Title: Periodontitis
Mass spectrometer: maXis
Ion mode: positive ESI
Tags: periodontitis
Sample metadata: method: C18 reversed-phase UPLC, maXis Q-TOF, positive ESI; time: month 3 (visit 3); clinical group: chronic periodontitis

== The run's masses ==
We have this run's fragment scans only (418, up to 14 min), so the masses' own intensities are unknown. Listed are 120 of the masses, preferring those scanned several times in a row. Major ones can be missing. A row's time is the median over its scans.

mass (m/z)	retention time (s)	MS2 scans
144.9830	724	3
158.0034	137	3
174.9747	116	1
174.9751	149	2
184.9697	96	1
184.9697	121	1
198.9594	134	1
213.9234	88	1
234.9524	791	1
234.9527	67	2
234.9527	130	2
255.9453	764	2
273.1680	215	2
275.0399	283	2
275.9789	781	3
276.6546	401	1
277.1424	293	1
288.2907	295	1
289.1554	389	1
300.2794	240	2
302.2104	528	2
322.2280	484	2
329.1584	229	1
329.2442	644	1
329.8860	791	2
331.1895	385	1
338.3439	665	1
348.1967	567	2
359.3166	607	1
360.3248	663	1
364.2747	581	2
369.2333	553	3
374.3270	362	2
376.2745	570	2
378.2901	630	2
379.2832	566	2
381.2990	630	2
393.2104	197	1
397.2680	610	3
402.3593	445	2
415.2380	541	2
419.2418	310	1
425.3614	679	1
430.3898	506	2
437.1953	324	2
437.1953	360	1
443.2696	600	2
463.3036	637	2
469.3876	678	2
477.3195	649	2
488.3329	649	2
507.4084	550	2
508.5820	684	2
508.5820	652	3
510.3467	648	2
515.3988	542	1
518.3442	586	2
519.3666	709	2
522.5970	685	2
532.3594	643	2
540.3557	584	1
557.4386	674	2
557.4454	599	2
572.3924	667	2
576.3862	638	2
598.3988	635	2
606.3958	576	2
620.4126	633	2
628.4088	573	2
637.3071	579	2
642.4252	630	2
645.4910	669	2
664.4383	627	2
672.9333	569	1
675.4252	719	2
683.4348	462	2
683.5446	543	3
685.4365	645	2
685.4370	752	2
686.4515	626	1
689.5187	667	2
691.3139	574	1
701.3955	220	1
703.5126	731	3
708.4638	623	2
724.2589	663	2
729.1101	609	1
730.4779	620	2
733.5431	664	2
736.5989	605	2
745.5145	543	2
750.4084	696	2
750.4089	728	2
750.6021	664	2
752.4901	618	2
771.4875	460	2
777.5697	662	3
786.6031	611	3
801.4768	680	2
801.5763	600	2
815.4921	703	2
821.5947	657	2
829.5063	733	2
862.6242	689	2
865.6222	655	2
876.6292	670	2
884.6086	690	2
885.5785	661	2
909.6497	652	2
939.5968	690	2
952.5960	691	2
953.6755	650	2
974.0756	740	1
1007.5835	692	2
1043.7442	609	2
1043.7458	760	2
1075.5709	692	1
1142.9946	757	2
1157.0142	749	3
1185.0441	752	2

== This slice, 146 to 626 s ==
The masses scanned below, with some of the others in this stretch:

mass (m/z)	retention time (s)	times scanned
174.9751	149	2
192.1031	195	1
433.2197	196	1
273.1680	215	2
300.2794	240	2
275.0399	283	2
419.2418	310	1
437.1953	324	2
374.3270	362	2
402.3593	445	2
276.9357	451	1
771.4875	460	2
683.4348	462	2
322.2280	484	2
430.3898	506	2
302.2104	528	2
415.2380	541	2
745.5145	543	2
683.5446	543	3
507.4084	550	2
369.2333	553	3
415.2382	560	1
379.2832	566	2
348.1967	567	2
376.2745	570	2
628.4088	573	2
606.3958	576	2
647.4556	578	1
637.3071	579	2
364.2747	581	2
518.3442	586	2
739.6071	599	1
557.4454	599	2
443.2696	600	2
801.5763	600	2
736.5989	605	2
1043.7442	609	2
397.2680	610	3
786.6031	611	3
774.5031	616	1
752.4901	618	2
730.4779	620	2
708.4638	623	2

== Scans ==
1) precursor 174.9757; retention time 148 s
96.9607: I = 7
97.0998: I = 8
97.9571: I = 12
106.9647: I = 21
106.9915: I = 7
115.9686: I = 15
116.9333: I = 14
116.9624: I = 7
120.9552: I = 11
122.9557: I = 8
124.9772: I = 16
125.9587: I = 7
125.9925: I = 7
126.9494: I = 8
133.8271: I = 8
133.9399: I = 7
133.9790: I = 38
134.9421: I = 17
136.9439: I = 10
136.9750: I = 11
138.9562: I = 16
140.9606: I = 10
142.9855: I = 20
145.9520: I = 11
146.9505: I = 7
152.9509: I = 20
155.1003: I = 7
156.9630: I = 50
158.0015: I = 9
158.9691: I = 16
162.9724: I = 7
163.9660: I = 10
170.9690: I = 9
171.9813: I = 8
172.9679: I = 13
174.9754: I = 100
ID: Likely inorganic or metal-containing ion. This scan alone may not settle the call.

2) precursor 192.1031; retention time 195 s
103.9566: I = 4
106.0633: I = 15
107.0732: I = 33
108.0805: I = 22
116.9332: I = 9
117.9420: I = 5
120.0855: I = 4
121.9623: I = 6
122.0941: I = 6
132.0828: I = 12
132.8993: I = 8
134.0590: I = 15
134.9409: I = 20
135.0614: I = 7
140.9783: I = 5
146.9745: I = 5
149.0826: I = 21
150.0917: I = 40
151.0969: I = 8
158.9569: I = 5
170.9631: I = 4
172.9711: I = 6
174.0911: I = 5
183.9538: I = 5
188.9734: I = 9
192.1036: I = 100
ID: Ion formula probably C11H14NO2+.
Peaks: 108.0805: C7H10N+ (loss of C4H4O2); 132.0828: C9H10N+ (loss of C2H4O2); 134.0590: C8H8NO+ (loss of C3H6O); 150.0917: C9H12NO+ (loss of C2H2O); 174.0911: C11H12NO+ (loss of H2O); 192.1036: C11H14NO2+ precursor

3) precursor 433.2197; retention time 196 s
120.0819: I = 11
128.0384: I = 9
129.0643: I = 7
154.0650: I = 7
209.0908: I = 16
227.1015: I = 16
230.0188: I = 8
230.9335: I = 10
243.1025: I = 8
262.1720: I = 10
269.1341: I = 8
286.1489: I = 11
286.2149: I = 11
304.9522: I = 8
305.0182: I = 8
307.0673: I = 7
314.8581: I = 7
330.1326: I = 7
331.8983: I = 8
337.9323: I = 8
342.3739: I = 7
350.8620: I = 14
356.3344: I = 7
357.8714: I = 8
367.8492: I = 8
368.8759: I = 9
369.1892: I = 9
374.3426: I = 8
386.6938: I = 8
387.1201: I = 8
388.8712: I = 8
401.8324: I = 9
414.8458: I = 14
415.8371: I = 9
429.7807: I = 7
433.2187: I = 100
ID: The ion is C20H29N6O5+. This scan alone may not settle the call.

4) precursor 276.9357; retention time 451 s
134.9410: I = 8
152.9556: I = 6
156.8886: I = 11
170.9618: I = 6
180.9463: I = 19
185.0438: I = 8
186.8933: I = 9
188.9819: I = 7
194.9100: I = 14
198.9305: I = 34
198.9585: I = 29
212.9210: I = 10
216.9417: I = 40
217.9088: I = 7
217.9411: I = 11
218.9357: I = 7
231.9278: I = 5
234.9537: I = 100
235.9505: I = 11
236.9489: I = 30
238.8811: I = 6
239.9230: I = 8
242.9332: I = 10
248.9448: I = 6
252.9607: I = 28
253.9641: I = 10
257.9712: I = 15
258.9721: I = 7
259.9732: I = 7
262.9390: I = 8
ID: Likely inorganic or metal-containing ion.

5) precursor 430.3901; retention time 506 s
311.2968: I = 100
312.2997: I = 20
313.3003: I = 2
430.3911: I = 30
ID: Tentatively bis(2-hydroxyethyl)-methyl-(2-octadecanoyloxyethyl)azanium, CCCCCCCCCCCCCCCCCC(=O)OCC[N+](C)(CCO)CCO or a related isomer (C25H52NO4, [M]+).
Peaks: 311.2968: C20H39O2+; 430.3911: C25H52NO4+ precursor

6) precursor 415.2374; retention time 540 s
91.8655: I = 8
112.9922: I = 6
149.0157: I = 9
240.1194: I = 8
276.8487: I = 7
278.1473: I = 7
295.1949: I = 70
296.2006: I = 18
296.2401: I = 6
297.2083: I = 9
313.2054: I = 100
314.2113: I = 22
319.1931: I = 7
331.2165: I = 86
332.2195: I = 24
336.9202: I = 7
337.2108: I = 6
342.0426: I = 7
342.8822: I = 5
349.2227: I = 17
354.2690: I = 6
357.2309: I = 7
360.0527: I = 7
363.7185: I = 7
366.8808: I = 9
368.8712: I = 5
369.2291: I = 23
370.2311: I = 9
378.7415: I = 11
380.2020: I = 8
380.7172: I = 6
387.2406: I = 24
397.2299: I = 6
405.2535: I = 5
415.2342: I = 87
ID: Precursor loses CO to 387.2406. Candidate ion formulas, none certain: C19H35N4O4S+ 0.24. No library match.

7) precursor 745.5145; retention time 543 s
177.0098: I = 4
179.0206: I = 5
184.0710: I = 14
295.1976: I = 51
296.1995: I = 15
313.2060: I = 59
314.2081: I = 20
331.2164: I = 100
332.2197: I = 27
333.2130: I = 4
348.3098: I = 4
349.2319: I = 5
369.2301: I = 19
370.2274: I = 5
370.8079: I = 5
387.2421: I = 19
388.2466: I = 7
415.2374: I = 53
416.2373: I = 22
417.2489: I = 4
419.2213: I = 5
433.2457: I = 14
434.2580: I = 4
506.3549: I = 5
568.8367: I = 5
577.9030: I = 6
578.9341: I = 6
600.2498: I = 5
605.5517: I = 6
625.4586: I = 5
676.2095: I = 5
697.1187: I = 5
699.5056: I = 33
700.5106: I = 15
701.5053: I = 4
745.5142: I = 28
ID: Precursor loses CH2O2 to 699.5056. Candidate ion formulas, none certain: C46H69N2O6+ 0.15. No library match.

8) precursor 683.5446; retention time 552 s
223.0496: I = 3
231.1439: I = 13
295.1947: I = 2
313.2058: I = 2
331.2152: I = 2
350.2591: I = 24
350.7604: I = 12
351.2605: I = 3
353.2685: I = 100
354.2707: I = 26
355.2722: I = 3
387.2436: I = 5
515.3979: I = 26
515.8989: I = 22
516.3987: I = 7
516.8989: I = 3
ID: The ion is C38H76NaO8+.

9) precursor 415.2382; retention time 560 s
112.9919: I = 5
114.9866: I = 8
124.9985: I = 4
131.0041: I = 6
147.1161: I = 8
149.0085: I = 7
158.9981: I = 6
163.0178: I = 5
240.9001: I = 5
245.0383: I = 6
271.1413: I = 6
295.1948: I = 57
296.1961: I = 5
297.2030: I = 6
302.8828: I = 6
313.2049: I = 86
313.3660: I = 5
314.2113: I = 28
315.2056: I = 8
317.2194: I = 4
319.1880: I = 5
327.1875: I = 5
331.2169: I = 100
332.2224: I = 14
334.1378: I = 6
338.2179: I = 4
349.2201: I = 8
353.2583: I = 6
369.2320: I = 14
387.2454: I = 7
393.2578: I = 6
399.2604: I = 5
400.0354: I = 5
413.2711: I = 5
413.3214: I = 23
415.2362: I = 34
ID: Precursor loses CH2O2 to 369.2320. Candidate ion formulas, none certain: C19H35N4O4S+ 0.13. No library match.

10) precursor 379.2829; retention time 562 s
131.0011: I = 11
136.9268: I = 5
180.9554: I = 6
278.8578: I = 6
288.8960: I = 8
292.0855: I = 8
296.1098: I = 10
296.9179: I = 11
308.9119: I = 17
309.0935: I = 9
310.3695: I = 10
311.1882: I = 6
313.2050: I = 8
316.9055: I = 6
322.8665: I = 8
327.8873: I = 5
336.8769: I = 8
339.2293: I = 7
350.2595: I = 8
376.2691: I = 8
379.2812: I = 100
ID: Ion formula probably C21H40NaO4+. Another ion of the same compound would help confirm this.

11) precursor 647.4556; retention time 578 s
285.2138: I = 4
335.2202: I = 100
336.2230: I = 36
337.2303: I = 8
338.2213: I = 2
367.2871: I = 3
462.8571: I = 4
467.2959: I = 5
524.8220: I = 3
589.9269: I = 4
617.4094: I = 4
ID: Ion formula probably C36H64NaO8+.

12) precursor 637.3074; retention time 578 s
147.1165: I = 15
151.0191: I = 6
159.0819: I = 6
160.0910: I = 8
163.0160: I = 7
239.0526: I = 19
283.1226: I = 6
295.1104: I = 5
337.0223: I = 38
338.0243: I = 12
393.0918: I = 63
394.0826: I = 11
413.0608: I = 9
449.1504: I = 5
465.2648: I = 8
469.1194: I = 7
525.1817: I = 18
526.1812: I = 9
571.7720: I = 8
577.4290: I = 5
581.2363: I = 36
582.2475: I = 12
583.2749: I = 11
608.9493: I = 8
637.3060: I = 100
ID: Ion formula probably C33H51O8P2+.

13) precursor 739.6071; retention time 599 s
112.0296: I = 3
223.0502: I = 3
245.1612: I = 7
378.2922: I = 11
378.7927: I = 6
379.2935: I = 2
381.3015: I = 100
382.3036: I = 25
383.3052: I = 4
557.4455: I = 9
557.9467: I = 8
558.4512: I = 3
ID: The ion is C42H84NaO8+.

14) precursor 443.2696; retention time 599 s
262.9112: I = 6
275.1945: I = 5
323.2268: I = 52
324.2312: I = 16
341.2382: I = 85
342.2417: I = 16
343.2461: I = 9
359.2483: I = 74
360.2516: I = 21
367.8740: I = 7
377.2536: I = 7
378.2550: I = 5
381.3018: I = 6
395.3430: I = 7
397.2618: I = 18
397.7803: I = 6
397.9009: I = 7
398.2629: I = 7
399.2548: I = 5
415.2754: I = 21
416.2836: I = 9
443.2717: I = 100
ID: Precursor loses CO to 415.2754, CH2O2 to 397.2618. Candidate ion formulas, none certain: C21H39N4O4S+ 0.13. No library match.

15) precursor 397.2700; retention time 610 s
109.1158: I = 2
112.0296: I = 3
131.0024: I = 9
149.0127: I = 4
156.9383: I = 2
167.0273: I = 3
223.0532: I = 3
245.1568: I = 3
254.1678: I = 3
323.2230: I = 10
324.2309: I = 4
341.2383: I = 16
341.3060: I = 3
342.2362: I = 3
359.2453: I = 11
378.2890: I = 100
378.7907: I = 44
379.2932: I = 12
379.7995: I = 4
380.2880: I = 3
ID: Ion formula probably C21H42KO4+. Another ion of the same compound would help confirm this. Much of the strong signal is not assigned to this ion.

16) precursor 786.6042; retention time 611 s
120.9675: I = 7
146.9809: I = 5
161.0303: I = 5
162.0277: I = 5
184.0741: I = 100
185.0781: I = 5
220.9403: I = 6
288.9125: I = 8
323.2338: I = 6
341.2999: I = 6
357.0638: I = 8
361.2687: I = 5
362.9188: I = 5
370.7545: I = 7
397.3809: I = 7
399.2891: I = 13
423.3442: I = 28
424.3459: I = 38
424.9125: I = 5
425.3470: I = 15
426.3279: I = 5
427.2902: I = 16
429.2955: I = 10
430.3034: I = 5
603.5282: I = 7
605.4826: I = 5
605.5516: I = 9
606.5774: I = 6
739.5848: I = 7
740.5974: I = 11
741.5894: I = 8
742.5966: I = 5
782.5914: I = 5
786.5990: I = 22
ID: Ion formula probably C44H85NO8P+.
Peaks: 120.9675: C2H2O4P+; 323.2338: C16H36O4P+; 397.3809: C29H49+; 424.3459: C25H46NO4+; 605.5516: C39H73O4+; 740.5974: C43H83NO6P+ (loss of CH2O2); 786.5990: C44H85NO8P+ precursor

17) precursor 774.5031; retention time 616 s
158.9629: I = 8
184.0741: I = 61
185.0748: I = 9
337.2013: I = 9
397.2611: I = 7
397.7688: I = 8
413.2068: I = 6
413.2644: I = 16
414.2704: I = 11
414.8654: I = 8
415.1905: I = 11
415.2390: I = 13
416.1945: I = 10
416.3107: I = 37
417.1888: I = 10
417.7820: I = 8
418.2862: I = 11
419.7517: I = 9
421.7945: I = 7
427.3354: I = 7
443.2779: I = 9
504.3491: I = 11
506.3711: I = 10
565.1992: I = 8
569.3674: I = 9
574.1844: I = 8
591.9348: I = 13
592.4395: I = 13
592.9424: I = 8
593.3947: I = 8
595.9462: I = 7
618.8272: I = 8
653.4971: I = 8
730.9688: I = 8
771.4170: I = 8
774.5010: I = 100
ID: Fragments are those of a phosphatidylcholine. Mass fits PC 36:8, C44H72NO8P, as [M+H]+.
Peaks: 337.2013: C19H29O5+; 569.3674: C31H54O7P+; 774.5010: C44H73NO8P+ precursor

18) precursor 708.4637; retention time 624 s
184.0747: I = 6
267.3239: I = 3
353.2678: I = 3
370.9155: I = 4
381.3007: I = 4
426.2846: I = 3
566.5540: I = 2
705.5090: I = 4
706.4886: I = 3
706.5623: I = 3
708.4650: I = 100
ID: Ion formula probably C39H67NO8P+. This scan alone may not settle the call.

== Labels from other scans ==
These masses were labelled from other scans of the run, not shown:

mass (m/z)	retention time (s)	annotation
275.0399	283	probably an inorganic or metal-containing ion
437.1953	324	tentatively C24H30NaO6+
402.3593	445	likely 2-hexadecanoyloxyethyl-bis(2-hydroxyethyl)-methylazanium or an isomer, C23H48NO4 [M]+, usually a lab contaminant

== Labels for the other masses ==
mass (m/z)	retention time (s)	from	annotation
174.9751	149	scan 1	probably an inorganic or metal-containing ion
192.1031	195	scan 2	tentatively C11H14NO2+
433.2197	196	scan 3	probably C20H29N6O5+
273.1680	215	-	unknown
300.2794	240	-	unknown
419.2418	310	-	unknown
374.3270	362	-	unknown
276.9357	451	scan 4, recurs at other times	probably an inorganic or metal-containing ion (perhaps background, or a peak's tail)
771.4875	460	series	probably an ethoxylated polymer, in a series 44.026 Da apart in neutral mass
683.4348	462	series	probably an ethoxylated polymer, in a series 44.026 Da apart in neutral mass
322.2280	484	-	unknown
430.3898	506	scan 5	tentatively bis(2-hydroxyethyl)-methyl-(2-octadecanoyloxyethyl)azanium or an isomer, C25H52NO4 [M]+, usually a lab contaminant
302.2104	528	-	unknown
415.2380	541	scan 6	unknown
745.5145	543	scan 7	unknown
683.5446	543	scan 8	C38H76NaO8+
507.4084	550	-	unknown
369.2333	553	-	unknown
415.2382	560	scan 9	unknown
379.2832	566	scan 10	tentatively C21H40NaO4+
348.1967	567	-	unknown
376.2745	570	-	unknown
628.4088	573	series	probably an ethoxylated polymer, in a series 44.026 Da apart in neutral mass
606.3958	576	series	probably an ethoxylated polymer, in a series 44.026 Da apart in neutral mass
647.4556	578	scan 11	tentatively C36H64NaO8+
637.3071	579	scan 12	tentatively C33H51O8P2+
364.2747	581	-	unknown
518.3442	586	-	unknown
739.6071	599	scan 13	C42H84NaO8+
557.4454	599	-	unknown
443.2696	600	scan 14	unknown
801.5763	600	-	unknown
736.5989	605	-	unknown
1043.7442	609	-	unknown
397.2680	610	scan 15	tentatively C21H42KO4+ (the spectrum may be mixed)
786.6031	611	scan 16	tentatively C44H85NO8P+
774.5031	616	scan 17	PC 36:8, C44H72NO8P [M+H]+, though it lies in a PEG-type series
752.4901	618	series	probably an ethoxylated polymer, in a series 44.026 Da apart in neutral mass
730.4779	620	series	probably an ethoxylated polymer, in a series 44.026 Da apart in neutral mass
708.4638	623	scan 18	tentatively C39H67NO8P+, in a PEG-type series, so probably a contaminant